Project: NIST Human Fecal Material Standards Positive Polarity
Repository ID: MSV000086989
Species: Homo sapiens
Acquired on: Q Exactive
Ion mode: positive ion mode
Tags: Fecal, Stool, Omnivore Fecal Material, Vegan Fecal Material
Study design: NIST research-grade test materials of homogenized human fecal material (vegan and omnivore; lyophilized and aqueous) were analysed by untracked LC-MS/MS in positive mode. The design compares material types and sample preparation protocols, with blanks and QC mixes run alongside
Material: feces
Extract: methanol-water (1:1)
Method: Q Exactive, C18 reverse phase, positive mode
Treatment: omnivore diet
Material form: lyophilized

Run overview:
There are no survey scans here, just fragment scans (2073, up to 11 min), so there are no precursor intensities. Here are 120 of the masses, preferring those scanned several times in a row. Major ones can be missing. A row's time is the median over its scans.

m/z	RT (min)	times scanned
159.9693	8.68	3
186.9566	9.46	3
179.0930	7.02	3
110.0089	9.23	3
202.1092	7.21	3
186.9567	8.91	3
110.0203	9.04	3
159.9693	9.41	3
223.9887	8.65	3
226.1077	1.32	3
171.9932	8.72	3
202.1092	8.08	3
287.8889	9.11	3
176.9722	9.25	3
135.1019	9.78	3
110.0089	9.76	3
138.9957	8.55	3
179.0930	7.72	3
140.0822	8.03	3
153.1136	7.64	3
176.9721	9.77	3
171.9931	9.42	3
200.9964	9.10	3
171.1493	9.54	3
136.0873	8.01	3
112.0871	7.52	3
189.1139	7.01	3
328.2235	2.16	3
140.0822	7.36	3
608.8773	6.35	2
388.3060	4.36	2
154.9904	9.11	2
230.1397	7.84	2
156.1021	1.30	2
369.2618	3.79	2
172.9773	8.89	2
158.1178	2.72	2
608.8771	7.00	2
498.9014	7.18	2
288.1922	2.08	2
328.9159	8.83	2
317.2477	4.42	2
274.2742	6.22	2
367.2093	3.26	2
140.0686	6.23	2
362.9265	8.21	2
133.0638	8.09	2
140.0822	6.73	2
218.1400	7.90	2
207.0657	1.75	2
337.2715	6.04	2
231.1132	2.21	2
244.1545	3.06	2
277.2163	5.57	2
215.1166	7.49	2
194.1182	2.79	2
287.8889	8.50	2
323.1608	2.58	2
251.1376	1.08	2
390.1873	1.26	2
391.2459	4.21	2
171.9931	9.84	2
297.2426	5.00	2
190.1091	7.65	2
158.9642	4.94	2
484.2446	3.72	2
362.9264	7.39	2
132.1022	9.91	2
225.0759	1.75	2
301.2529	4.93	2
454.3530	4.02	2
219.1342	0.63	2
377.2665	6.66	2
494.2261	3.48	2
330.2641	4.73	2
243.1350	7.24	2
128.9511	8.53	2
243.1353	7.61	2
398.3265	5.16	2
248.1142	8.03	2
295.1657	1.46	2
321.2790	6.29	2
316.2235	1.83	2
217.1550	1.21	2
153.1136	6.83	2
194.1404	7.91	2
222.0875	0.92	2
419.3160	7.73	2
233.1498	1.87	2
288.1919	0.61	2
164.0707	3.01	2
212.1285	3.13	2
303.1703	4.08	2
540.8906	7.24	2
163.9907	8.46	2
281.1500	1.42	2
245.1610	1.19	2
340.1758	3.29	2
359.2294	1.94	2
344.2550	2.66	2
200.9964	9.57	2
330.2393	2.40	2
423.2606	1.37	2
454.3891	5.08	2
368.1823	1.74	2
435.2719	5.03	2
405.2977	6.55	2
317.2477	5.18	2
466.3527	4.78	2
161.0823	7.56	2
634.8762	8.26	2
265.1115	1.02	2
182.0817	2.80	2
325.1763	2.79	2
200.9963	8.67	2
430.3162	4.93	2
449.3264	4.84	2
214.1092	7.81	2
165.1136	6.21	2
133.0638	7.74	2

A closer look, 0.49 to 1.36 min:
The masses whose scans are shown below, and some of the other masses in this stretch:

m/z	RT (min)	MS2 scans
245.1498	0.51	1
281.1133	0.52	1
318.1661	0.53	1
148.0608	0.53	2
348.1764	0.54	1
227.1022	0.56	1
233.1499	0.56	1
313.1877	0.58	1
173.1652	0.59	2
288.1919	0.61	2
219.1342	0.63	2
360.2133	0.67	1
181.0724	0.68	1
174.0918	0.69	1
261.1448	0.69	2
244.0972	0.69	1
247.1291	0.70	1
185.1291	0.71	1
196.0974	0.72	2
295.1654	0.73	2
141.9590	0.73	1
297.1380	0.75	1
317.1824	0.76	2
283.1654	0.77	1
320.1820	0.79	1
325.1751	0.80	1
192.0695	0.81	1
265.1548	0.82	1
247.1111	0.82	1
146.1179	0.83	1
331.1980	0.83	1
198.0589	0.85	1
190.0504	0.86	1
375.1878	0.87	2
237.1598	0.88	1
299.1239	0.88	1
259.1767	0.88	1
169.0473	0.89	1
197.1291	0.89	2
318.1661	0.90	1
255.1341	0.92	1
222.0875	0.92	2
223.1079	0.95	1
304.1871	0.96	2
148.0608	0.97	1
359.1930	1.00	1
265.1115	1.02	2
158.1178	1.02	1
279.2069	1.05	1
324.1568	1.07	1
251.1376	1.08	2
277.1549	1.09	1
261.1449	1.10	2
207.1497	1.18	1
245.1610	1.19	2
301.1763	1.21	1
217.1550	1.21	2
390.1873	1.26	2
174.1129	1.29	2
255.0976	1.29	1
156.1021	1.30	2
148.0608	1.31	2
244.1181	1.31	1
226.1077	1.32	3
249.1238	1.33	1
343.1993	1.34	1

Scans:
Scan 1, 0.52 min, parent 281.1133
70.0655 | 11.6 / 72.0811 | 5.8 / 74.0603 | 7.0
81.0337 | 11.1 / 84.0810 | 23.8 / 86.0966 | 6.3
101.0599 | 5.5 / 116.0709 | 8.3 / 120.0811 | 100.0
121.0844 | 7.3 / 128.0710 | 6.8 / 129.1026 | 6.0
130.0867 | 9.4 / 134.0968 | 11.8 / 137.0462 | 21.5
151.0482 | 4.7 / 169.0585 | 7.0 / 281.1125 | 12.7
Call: [M+H]+ of C13H16N2O5; a weak lead is H-phe-asp-oh, NC(Cc1ccccc1)C(=O)NC(CC(=O)O)C(=O)O or something close to it. Estimated probability 0.66. Class: Carboxylic acids and derivatives.
Annotated peaks: 70.0655 = C4H8N+; 72.0811 = C4H10N+; 74.0603 = C3H8NO+; 81.0337 = C5H5O+; 84.0810 = C5H10N+ (C8H7NO5 lost); 86.0966 = C5H12N+ (C8H5NO5 lost); 101.0599 = C5H9O2+ (C8H8N2O3 lost); 116.0709 = C5H10NO2+ (C8H7NO3 lost); 120.0811 = C8H10N+ (C5H7NO5 lost); 128.0710 = C6H10NO2+ (C7H7NO3 lost); 129.1026 = C6H13N2O+ (C7H4O4 lost); 130.0867 = C6H12NO2+ (C7H5NO3 lost); 134.0968 = C9H12N+ (C4H5NO5 lost); 281.1125 = C13H17N2O5+ precursor

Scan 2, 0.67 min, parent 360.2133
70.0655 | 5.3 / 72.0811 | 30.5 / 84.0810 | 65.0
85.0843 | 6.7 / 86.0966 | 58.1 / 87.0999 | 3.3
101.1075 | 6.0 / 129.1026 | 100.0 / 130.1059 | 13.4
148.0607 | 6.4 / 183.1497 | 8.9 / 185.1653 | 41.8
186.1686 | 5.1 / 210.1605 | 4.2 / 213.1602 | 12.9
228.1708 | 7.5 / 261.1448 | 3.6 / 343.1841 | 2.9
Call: Likely formula C16H29N3O6 ([M+H]+, ion C16H30N3O6+). Estimated probability 0.99. Class: Polypeptides.
Annotated peaks: 70.0655 = C4H8N+; 72.0811 = C4H10N+; 84.0810 = C5H10N+; 86.0966 = C5H12N+; 101.1075 = C5H13N2+; 129.1026 = C6H13N2O+; 148.0607 = C5H10NO4+; 183.1497 = C10H19N2O+ (C6H11NO5 lost); 185.1653 = C10H21N2O+ (C6H9NO5 lost); 210.1605 = C11H20N3O+ (C5H10O5 lost); 213.1602 = C11H21N2O2+ (C5H9NO4 lost); 228.1708 = C11H22N3O2+ (C5H8O4 lost)
Possible structures for C16H29N3O6 [M+H]+ (probability): Val-Ile-Glu, CCC(C)C(NC(=O)C(N)C(C)C)C(=O)NC(CCC(=O)O)C(=O)O 6%; Leu-Val-Glu, CC(C)CC(N)C(=O)NC(C(=O)NC(CCC(=O)O)C(=O)O)C(C)C 4%; Ile-Val-Glu, CCC(C)C(N)C(=O)NC(C(=O)NC(CCC(=O)O)C(=O)O)C(C)C 4%; something else 86%

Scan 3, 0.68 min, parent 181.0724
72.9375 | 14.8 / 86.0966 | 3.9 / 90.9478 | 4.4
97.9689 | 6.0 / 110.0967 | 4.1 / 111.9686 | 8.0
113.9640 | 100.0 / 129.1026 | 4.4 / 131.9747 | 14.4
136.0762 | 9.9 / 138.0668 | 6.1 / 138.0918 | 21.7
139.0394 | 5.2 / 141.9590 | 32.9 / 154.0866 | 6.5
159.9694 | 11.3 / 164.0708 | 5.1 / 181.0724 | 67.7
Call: Best ion formula, uncertain: C7H9N4O2+. This scan alone may not settle the call. Much of the strong signal is not assigned to this ion.

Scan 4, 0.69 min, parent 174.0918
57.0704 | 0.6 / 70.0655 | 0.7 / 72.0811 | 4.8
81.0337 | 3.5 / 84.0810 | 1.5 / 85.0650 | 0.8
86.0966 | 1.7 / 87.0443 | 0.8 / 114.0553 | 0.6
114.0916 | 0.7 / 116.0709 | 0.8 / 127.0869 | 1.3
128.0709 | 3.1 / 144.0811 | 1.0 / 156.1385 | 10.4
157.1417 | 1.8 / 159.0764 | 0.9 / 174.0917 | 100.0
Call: Best ion formula, uncertain: C11H12NO+. The call may need more than this one scan.

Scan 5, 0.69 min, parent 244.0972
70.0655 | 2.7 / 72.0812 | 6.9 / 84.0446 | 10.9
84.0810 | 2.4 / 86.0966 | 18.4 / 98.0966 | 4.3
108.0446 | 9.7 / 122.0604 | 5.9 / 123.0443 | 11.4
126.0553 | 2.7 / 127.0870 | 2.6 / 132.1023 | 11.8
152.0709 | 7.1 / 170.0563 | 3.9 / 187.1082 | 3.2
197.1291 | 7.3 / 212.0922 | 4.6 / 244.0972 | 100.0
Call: Likely formula C14H13NO3 ([M+H]+, ion C14H14NO3+).

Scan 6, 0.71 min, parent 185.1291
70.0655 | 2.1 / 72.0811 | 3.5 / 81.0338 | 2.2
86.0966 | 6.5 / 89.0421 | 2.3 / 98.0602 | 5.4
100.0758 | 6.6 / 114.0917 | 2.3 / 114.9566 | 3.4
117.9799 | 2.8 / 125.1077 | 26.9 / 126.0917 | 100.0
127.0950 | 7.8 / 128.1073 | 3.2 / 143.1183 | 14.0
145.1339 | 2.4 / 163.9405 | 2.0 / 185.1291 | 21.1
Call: Likely formula C9H16N2O2 ([M+H]+, ion C9H17N2O2+). Estimated probability 0.86.
Annotated peaks: 86.0966 = C5H12N+ (C4H5NO2 lost); 98.0602 = C5H8NO+ (C4H9NO lost); 100.0758 = C5H10NO+ (C4H7NO lost); 125.1077 = C7H13N2+ (C2H4O2 lost); 126.0917 = C7H12NO+ (C2H5NO lost); 143.1183 = C7H15N2O+ (C2H2O lost); 185.1291 = C9H17N2O2+ precursor
Possible structures for C9H16N2O2 [M+H]+ (probability): N-[3-(2-oxopyrrolidin-1-yl)propyl]acetamide, CC(=O)NCCCN1CCCC1=O 44%; something else 56%

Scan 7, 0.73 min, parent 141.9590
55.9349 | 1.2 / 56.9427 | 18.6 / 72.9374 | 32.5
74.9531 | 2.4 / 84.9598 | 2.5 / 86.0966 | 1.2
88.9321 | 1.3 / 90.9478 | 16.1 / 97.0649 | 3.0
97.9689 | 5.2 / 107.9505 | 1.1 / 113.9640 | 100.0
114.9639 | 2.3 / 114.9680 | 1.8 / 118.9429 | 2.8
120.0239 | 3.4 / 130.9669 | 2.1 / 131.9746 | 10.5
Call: Reads as inorganic or metal-containing ion. Estimated probability 0.80.

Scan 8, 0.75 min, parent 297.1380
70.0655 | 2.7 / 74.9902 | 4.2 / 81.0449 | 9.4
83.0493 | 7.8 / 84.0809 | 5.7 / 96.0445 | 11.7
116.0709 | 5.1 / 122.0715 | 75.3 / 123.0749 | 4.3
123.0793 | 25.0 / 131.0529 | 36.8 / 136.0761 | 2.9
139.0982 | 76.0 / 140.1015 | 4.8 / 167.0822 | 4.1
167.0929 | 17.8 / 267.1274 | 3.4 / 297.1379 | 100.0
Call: Low-mass fragments fit 167.0929 C7H11N4O+, 167.0822 C8H11N2O2+, 139.0982 C6H11N4+, 122.0715 C6H8N3+, 116.0709 C5H10NO2+, 96.0445 C5H6NO+, 84.0809 C5H10N+, 83.0493 C5H7O+, 81.0449 C4H5N2+. Tentative formulas, best first: C13H21N4O2S+ 0.36. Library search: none.

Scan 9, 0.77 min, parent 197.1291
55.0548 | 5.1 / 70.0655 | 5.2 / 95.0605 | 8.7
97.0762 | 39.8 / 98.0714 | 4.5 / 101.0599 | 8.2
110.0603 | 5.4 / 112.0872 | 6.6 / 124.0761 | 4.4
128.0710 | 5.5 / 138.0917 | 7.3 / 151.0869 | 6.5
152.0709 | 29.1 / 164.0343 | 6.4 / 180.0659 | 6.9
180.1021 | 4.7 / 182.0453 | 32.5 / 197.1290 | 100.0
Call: Likely formula C10H13NO2 ([M+NH4]+, ion C10H17N2O2+). Estimated probability 0.72.
Annotated peaks: 55.0548 = C4H7+ (C6H10N2O2 lost); 70.0655 = C4H8N+ (C6H9NO2 lost); 95.0605 = C5H7N2+ (C5H10O2 lost); 97.0762 = C5H9N2+ (C5H8O2 lost); 101.0599 = C5H9O2+ (C5H8N2 lost); 110.0603 = C6H8NO+ (C4H9NO lost); 124.0761 = C7H10NO+ (C3H7NO lost); 128.0710 = C6H10NO2+ (C4H7N lost); 138.0917 = C8H12NO+ (C2H5NO lost); 151.0869 = C8H11N2O+ (C2H6O lost); 152.0709 = C8H10NO2+ (C2H7N lost); 180.1021 = C10H14NO2+ (NH3 lost); 197.1290 = C10H17N2O2+ precursor
Possible structures for C10H13NO2 [M+NH4]+ (probability): Salsolinol, CC1NCCc2cc(O)c(O)cc21 18%; 3,4-Methylenedioxyamphetamine (MDA), CC(N)Cc1ccc2c(c1)OCO2 4%; something else 78%

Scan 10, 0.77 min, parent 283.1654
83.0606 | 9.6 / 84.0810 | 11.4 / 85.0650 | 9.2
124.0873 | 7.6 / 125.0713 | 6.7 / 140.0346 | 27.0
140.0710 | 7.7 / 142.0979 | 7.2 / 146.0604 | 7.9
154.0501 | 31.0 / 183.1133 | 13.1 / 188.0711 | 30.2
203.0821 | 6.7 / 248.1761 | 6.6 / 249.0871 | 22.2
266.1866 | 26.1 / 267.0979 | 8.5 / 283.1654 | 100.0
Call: Best ion formula, uncertain: C14H23N2O4+. Another ion of the same compound would help confirm this. Estimated probability 0.76.
Annotated peaks: 83.0606 = C4H7N2+; 84.0810 = C5H10N+ (C9H13NO4 lost); 85.0650 = C5H9O+ (C9H14N2O3 lost); 125.0713 = C6H9N2O+ (C8H14O3 lost); 140.0346 = C6H6NO3+ (C8H17NO lost); 140.0710 = C7H10NO2+ (C7H13NO2 lost); 146.0604 = C9H8NO+; 154.0501 = C7H8NO3+ (C7H15NO lost); 183.1133 = C9H15N2O2+ (C5H8O2 lost); 188.0711 = C11H10NO2+; 203.0821 = C11H11N2O2+; 283.1654 = C14H23N2O4+ precursor

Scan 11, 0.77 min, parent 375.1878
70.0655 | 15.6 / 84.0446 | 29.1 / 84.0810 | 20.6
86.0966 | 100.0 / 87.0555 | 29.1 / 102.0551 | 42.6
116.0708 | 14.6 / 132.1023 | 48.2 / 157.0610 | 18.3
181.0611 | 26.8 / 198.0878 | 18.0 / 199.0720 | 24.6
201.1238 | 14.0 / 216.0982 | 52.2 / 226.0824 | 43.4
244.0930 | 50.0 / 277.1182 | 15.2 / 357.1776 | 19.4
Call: [M+H]+ of C15H26N4O7; a weak lead is Asn-Glu-Ile, CCC(C)C(NC(=O)C(CCC(=O)O)NC(=O)C(N)CC(N)=O)C(=O)O or something close to it. Estimated probability 0.52. Class: Polypeptides.
Annotated peaks: 70.0655 = C4H8N+; 84.0446 = C4H6NO+; 84.0810 = C5H10N+; 86.0966 = C5H12N+; 87.0555 = C3H7N2O+; 102.0551 = C4H8NO2+; 116.0708 = C5H10NO2+; 132.1023 = C6H14NO2+; 157.0610 = C6H9N2O3+; 181.0611 = C8H9N2O3+ (C7H18N2O4 lost); 198.0878 = C8H12N3O3+ (C7H15NO4 lost); 199.0720 = C8H11N2O4+ (C7H16N2O3 lost); 201.1238 = C9H17N2O3+ (C6H10N2O4 lost); 216.0982 = C8H14N3O4+ (C7H13NO3 lost); 226.0824 = C9H12N3O4+ (C6H15NO3 lost); 244.0930 = C9H14N3O5+ (C6H13NO2 lost); 277.1182 = C14H17N2O4+; 357.1776 = C15H25N4O6+ (H2O lost)
Possible structures for C15H26N4O7 [M+H]+ (probability): Asn-Glu-Ile, CCC(C)C(NC(=O)C(CCC(=O)O)NC(=O)C(N)CC(N)=O)C(=O)O 34%; Asn-Glu-Leu, CC(C)CC(NC(=O)C(CCC(=O)O)NC(=O)C(N)CC(N)=O)C(=O)O 3%; something else 63%

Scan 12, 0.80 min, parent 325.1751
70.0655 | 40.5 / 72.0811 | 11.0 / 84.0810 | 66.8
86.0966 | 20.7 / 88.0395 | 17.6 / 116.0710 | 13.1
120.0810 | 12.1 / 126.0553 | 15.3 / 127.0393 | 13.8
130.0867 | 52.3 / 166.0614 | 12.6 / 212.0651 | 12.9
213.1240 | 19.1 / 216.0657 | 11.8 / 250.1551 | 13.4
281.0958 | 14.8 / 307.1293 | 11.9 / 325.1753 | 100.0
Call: Low-mass fragments fit 130.0867 C6H12NO2+, 127.0393 C6H7O3+, 126.0553 C6H8NO2+, 120.0810 C8H10N+, 116.0710 C5H10NO2+, 88.0395 C3H6NO2+, 86.0966 C5H12N+, 84.0810 C5H10N+, 72.0811 C4H10N+, 70.0655 C4H8N+. No confident formula. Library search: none.

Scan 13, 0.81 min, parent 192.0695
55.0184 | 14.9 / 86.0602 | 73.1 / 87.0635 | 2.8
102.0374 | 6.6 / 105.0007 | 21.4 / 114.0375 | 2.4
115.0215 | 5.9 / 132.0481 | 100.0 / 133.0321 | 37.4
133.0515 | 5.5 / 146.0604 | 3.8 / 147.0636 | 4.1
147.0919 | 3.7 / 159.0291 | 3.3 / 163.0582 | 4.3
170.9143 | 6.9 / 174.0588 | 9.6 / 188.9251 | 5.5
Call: [M+H]+ of C7H13NO3S, probably 3-(2-acetamidoethylsulfanyl)propanoic acid, CC(=O)NCCSCCC(=O)O. Estimated probability 0.73. Class: Carboxylic acids and derivatives.
Annotated peaks: 55.0184 = C3H3O+ (C4H11NO2S lost); 86.0602 = C4H8NO+ (piece *CCNC(C)=O); 102.0374 = C4H8NS+ (C3H6O3 lost); 105.0007 = C3H5O2S+ (C4H9NO lost); 115.0215 = C5H7OS+ (C2H7NO2 lost); 132.0481 = C5H10NOS+ (piece *CSCCNC(C)=O); 133.0321 = C5H9O2S+ (piece *CCSCCC(=O)O); 174.0588 = C7H12NO2S+ (H2O lost)
Possible structures for C7H13NO3S [M+H]+ (probability): 3-(2-acetamidoethylsulfanyl)propanoic acid, CC(=O)NCCSCCC(=O)O 73%; something else 27%

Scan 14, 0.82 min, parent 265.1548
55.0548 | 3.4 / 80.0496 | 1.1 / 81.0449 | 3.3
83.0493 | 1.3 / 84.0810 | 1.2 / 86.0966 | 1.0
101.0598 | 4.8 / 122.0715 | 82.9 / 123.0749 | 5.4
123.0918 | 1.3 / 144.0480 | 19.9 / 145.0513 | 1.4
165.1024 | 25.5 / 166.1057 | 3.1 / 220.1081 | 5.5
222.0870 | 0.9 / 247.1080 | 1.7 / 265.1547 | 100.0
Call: The ion is C14H21N2O3+. This scan alone may not settle the call.

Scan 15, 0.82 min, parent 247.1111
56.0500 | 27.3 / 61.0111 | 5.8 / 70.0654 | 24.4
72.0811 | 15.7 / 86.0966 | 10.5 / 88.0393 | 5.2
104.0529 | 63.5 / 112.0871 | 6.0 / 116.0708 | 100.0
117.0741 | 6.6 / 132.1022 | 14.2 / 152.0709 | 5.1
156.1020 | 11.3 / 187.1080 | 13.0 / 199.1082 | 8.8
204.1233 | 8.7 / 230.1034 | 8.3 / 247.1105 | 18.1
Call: [M+H]+ of C10H18N2O3S; a weak lead is Methionylproline, CSCCC(N)C(=O)N1CCCC1C(=O)O or something close to it. Estimated probability 0.68. Class: Carboxylic acids and derivatives.
Annotated peaks: 56.0500 = C3H6N+ (C7H13NO3S lost); 61.0111 = C2H5S+ (C8H14N2O3 lost); 70.0654 = C4H8N+ (C6H11NO3S lost); 72.0811 = C4H10N+ (C6H9NO3S lost); 86.0966 = C5H12N+ (C5H7NO3S lost); 88.0393 = C3H6NO2+ (C7H13NOS lost); 104.0529 = C4H10NS+ (C6H9NO3 lost); 116.0708 = C5H10NO2+ (C5H9NOS lost); 132.1022 = C6H14NO2+ (C4H5NOS lost); 152.0709 = C8H10NO2+; 156.1020 = C8H14NO2+ (C2H5NOS lost); 187.1080 = C8H15N2O3+ (C2H4S lost); 199.1082 = C9H15N2O3+ (CH4S lost); 247.1105 = C10H19N2O3S+ precursor

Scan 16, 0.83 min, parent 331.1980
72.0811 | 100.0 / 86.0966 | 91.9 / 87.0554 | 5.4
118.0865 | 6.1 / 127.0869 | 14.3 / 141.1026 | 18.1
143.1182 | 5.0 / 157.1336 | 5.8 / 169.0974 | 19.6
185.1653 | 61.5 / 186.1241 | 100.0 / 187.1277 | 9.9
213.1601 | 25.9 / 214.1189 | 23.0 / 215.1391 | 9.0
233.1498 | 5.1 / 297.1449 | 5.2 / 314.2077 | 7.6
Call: [M+H]+ of C14H26N4O5; a weak lead is Asn-Val-Val, CC(C)C(NC(=O)C(NC(=O)C(N)CC(N)=O)C(C)C)C(=O)O or something close to it. Estimated probability 0.52. Class: Polypeptides.
Annotated peaks: 72.0811 = C4H10N+; 86.0966 = C5H12N+; 87.0554 = C3H7N2O+; 118.0865 = C5H12NO2+; 127.0869 = C6H11N2O+; 141.1026 = C7H13N2O+ (C7H14N2O4 lost); 143.1182 = C7H15N2O+ (C7H12N2O4 lost); 157.1336 = C8H17N2O+ (C6H10N2O4 lost); 169.0974 = C8H13N2O2+ (C6H14N2O3 lost); 185.1653 = C10H21N2O+ (C4H6N2O4 lost); 186.1241 = C8H16N3O2+ (C6H11NO3 lost); 213.1601 = C11H21N2O2+ (C3H6N2O3 lost); 214.1189 = C9H16N3O3+ (C5H11NO2 lost); 215.1391 = C10H19N2O3+ (C4H8N2O2 lost); 233.1498 = C10H21N2O4+ (C4H6N2O lost)
Possible structures for C14H26N4O5 [M+H]+ (probability): Asn-Val-Val, CC(C)C(NC(=O)C(NC(=O)C(N)CC(N)=O)C(C)C)C(=O)O 37%; something else 63%

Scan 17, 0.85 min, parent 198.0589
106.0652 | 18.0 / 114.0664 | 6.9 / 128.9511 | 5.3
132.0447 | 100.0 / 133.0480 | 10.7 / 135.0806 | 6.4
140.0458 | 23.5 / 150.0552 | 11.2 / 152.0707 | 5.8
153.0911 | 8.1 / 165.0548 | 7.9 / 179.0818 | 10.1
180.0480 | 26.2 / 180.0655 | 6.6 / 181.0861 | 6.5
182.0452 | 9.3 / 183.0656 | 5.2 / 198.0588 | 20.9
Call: Likely calcium adduct ion: CaC11H12N+. Estimated probability 0.60.

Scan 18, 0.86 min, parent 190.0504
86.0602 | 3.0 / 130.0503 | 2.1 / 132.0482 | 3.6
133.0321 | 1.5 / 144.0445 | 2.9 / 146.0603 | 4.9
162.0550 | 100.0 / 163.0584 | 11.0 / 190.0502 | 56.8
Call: [M+H]+ of C10H7NO3, probably Kynurenic acid, O=C(O)c1cc(=O)c2ccccc2[nH]1. Estimated probability 0.78.
Annotated peaks: 146.0603 = C9H8NO+ (CO2 lost); 162.0550 = C9H8NO2+ (CO lost); 190.0502 = C10H8NO3+ precursor
Possible structures for C10H7NO3 [M+H]+ (probability): Kynurenic acid, O=C(O)c1cc(=O)c2ccccc2[nH]1 78%; something else 22%

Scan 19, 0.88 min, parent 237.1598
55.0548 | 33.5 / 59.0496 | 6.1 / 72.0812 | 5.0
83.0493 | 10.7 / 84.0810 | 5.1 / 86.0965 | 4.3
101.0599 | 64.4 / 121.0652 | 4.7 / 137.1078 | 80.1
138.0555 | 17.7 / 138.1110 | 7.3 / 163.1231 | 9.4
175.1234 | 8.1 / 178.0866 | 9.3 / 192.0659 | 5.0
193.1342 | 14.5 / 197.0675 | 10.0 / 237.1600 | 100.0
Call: Best ion formula, uncertain: C13H21N2O2+. Estimated probability 0.75.
Annotated peaks: 55.0548 = C4H7+ (C9H14N2O2 lost); 59.0496 = C3H7O+ (C10H14N2O lost); 72.0812 = C4H10N+ (C9H11NO2 lost); 83.0493 = C5H7O+ (C8H14N2O lost); 84.0810 = C5H10N+ (C8H11NO2 lost); 86.0965 = C5H12N+ (C8H9NO2 lost); 101.0599 = C5H9O2+ (C8H12N2 lost); 121.0652 = C8H9O+ (C5H12N2O lost); 137.1078 = C8H13N2+ (C5H8O2 lost); 138.0555 = C7H8NO2+ (C6H13N lost); 163.1231 = C10H15N2+ (C3H6O2 lost); 175.1234 = C11H15N2+ (C2H6O2 lost); 178.0866 = C10H12NO2+ (C3H9N lost); 193.1342 = C11H17N2O+ (C2H4O lost); 237.1600 = C13H21N2O2+ precursor

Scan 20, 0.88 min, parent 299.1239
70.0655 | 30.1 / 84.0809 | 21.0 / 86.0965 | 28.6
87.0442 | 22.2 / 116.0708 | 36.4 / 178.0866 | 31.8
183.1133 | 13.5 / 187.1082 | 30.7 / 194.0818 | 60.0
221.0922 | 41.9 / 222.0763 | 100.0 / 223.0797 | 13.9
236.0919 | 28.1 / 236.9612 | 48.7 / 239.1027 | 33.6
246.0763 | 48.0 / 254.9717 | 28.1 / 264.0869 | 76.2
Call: Best ion formula, uncertain: C13H19N2O6+. Estimated probability 0.74.
Annotated peaks: 70.0655 = C4H8N+; 84.0809 = C5H10N+; 86.0965 = C5H12N+; 87.0442 = C4H7O2+; 116.0708 = C5H10NO2+ (C8H9NO4 lost); 178.0866 = C10H12NO2+ (C3H7NO4 lost); 183.1133 = C9H15N2O2+ (C4H4O4 lost); 187.1082 = C8H15N2O3+ (C5H4O3 lost); 194.0818 = C10H12NO3+ (C3H7NO3 lost); 221.0922 = C11H13N2O3+ (C2H6O3 lost); 222.0763 = C11H12NO4+ (C2H7NO2 lost); 236.0919 = C12H14NO4+ (CH5NO2 lost); 239.1027 = C11H15N2O4+ (C2H4O2 lost); 246.0763 = C13H12NO4+ (2 H2O + NH3 lost); 264.0869 = C13H14NO5+ (H2O + NH3 lost)
Possible structures for C13H15NO6 [M+NH4]+ (probability): O=C(O)CCc1cc(O)c2n(c1=O)C(C(=O)O)CCC2 16%; something else 84%

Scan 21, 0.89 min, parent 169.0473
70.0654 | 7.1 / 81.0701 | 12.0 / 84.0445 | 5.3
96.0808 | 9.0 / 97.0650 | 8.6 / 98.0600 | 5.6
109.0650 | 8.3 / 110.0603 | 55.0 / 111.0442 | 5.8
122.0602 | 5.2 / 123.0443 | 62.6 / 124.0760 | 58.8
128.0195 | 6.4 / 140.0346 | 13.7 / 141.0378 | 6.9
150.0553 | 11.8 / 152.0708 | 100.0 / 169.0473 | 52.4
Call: Best ion formula, uncertain: C6H10NaO4+. Much of the strong signal is not assigned to this ion.

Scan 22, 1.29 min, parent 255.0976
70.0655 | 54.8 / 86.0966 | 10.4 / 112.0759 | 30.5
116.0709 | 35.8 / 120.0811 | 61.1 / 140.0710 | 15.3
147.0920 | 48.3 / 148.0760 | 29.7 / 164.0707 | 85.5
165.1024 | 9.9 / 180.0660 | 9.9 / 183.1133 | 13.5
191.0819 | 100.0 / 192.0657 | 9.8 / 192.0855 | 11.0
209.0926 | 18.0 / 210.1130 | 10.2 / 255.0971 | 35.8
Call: The ion is C11H15N2O5+. Estimated probability 0.99. Class: Carboxylic acids and derivatives.
Annotated peaks: 70.0655 = C4H8N+ (C7H7NO5 lost); 86.0966 = C5H12N+ (C6H3NO5 lost); 112.0759 = C6H10NO+ (C5H5NO4 lost); 116.0709 = C5H10NO2+ (C6H5NO3 lost); 120.0811 = C8H10N+ (C3H5NO5 lost); 140.0710 = C7H10NO2+ (C4H5NO3 lost); 147.0920 = C9H11N2+ (C2H4O5 lost); 148.0760 = C9H10NO+ (C2H5NO4 lost); 164.0707 = C9H10NO2+ (C2H5NO3 lost); 165.1024 = C9H13N2O+ (C2H2O4 lost); 180.0660 = C9H10NO3+ (C2H5NO2 lost); 183.1133 = C9H15N2O2+ (C2O3 lost); 191.0819 = C10H11N2O2+ (CH2O2 + H2O lost); 192.0657 = C10H10NO3+ (CH5NO2 lost); 209.0926 = C10H13N2O3+ (CH2O2 lost); 255.0971 = C11H15N2O5+ precursor

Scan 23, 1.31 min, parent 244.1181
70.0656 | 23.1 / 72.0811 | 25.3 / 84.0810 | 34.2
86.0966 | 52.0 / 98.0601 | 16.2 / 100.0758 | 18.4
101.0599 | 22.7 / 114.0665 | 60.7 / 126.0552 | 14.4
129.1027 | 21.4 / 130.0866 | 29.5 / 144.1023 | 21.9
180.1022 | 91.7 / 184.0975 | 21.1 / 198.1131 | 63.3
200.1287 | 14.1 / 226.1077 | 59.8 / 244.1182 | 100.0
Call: The ion is C11H18NO5+. Estimated probability 0.99.
Annotated peaks: 70.0656 = C4H8N+ (C7H10O5 lost); 72.0811 = C4H10N+ (C7H8O5 lost); 84.0810 = C5H10N+ (C6H8O5 lost); 86.0966 = C5H12N+ (C6H6O5 lost); 98.0601 = C5H8NO+ (C6H10O4 lost); 100.0758 = C5H10NO+ (C6H8O4 lost); 101.0599 = C5H9O2+ (C6H9NO3 lost); 126.0552 = C6H8NO2+ (C5H10O3 lost); 130.0866 = C6H12NO2+ (C5H6O3 lost); 144.1023 = C7H14NO2+ (C4H4O3 lost); 180.1022 = C10H14NO2+ (CH2O2 + H2O lost); 184.0975 = C9H14NO3+ (C2H4O2 lost); 198.1131 = C10H16NO3+ (CH2O2 lost); 200.1287 = C10H18NO3+ (CO2 lost); 226.1077 = C11H16NO4+ (H2O lost); 244.1182 = C11H18NO5+ precursor

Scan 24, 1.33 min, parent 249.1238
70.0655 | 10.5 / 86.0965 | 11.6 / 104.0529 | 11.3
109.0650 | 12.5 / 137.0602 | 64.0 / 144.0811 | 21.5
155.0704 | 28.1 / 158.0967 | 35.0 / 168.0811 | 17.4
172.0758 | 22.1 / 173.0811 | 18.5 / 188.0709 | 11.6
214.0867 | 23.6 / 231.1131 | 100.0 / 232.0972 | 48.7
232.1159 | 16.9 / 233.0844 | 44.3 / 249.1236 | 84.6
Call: The ion is C13H17N2O3+. Estimated probability 0.97.
Annotated peaks: 70.0655 = C4H8N+ (C9H9NO3 lost); 86.0965 = C5H12N+ (C8H5NO3 lost); 109.0650 = C7H9O+ (C6H8N2O2 lost); 137.0602 = C8H9O2+ (C5H8N2O lost); 144.0811 = C10H10N+ (C3H7NO3 lost); 155.0704 = C8H11O3+ (C5H6N2 lost); 158.0967 = C11H12N+ (C2H5NO3 lost); 168.0811 = C12H10N+; 172.0758 = C11H10NO+ (C2H7NO2 lost); 188.0709 = C11H10NO2+ (C2H7NO lost); 214.0867 = C13H12NO2+ (H2O + NH3 lost); 231.1131 = C13H15N2O2+ (H2O lost); 232.0972 = C13H14NO3+ (NH3 lost); 249.1236 = C13H17N2O3+ precursor

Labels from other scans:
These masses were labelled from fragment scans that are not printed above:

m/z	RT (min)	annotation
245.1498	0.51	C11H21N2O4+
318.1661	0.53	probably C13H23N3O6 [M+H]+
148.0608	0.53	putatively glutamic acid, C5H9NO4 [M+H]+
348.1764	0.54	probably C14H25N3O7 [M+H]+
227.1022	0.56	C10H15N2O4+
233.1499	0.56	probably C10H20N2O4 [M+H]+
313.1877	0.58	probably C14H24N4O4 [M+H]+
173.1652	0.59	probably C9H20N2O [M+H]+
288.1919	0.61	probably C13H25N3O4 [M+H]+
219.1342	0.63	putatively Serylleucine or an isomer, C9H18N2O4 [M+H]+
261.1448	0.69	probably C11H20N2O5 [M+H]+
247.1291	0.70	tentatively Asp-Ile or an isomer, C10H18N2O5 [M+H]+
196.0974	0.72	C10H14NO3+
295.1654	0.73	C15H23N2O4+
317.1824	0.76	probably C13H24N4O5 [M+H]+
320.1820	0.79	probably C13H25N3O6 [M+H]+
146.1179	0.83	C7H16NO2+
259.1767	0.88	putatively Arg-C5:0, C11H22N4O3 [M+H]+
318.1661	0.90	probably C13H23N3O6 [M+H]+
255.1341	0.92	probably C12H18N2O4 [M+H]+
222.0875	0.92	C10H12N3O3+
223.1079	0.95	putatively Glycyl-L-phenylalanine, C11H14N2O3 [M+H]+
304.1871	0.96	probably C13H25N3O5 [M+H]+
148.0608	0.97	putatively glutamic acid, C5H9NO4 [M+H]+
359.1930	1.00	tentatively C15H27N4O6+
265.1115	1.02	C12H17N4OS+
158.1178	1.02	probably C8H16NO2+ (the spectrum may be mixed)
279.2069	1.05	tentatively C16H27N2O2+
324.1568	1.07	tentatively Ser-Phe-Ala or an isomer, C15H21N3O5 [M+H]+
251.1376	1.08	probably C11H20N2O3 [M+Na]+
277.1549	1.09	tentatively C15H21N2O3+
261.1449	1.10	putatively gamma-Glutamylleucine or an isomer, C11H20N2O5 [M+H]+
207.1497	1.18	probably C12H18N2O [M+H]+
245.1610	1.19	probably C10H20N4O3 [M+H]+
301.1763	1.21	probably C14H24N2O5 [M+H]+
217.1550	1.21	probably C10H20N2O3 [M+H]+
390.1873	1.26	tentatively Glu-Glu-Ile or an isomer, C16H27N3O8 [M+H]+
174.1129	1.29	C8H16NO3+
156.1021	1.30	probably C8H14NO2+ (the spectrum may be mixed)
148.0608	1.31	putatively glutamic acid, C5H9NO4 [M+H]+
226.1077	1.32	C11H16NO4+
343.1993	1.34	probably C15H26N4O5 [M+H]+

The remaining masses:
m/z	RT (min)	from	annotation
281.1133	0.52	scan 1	tentatively H-phe-asp-oh or an isomer, C13H16N2O5 [M+H]+
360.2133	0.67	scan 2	probably C16H29N3O6 [M+H]+
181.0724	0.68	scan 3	tentatively C7H9N4O2+ (the spectrum may be mixed)
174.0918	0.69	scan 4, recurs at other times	tentatively C11H12NO+ (perhaps background, or a peak's tail)
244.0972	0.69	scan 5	probably C14H13NO3 [M+H]+
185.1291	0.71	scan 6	probably C9H16N2O2 [M+H]+
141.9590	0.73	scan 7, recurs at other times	probably an inorganic or metal-containing ion (perhaps background, or a peak's tail)
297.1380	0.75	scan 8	unlabelled
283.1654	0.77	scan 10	tentatively C14H23N2O4+
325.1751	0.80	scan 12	unlabelled
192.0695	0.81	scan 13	likely 3-(2-acetamidoethylsulfanyl)propanoic acid, C7H13NO3S [M+H]+
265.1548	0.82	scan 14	probably C14H21N2O3+
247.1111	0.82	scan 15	tentatively Methionylproline or an isomer, C10H18N2O3S [M+H]+
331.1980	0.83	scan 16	tentatively Asn-Val-Val or an isomer, C14H26N4O5 [M+H]+
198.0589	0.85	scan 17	probably a calcium adduct ion
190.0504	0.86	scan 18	likely Kynurenic acid, C10H7NO3 [M+H]+
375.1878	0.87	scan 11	tentatively Asn-Glu-Ile or an isomer, C15H26N4O7 [M+H]+
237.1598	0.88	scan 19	tentatively C13H21N2O2+
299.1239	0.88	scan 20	tentatively C13H19N2O6+
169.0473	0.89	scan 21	tentatively C6H10NaO4+ (the spectrum may be mixed)
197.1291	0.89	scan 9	probably C10H13NO2 [M+NH4]+
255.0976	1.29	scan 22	C11H15N2O5+
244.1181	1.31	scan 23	C11H18NO5+
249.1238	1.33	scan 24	C13H17N2O3+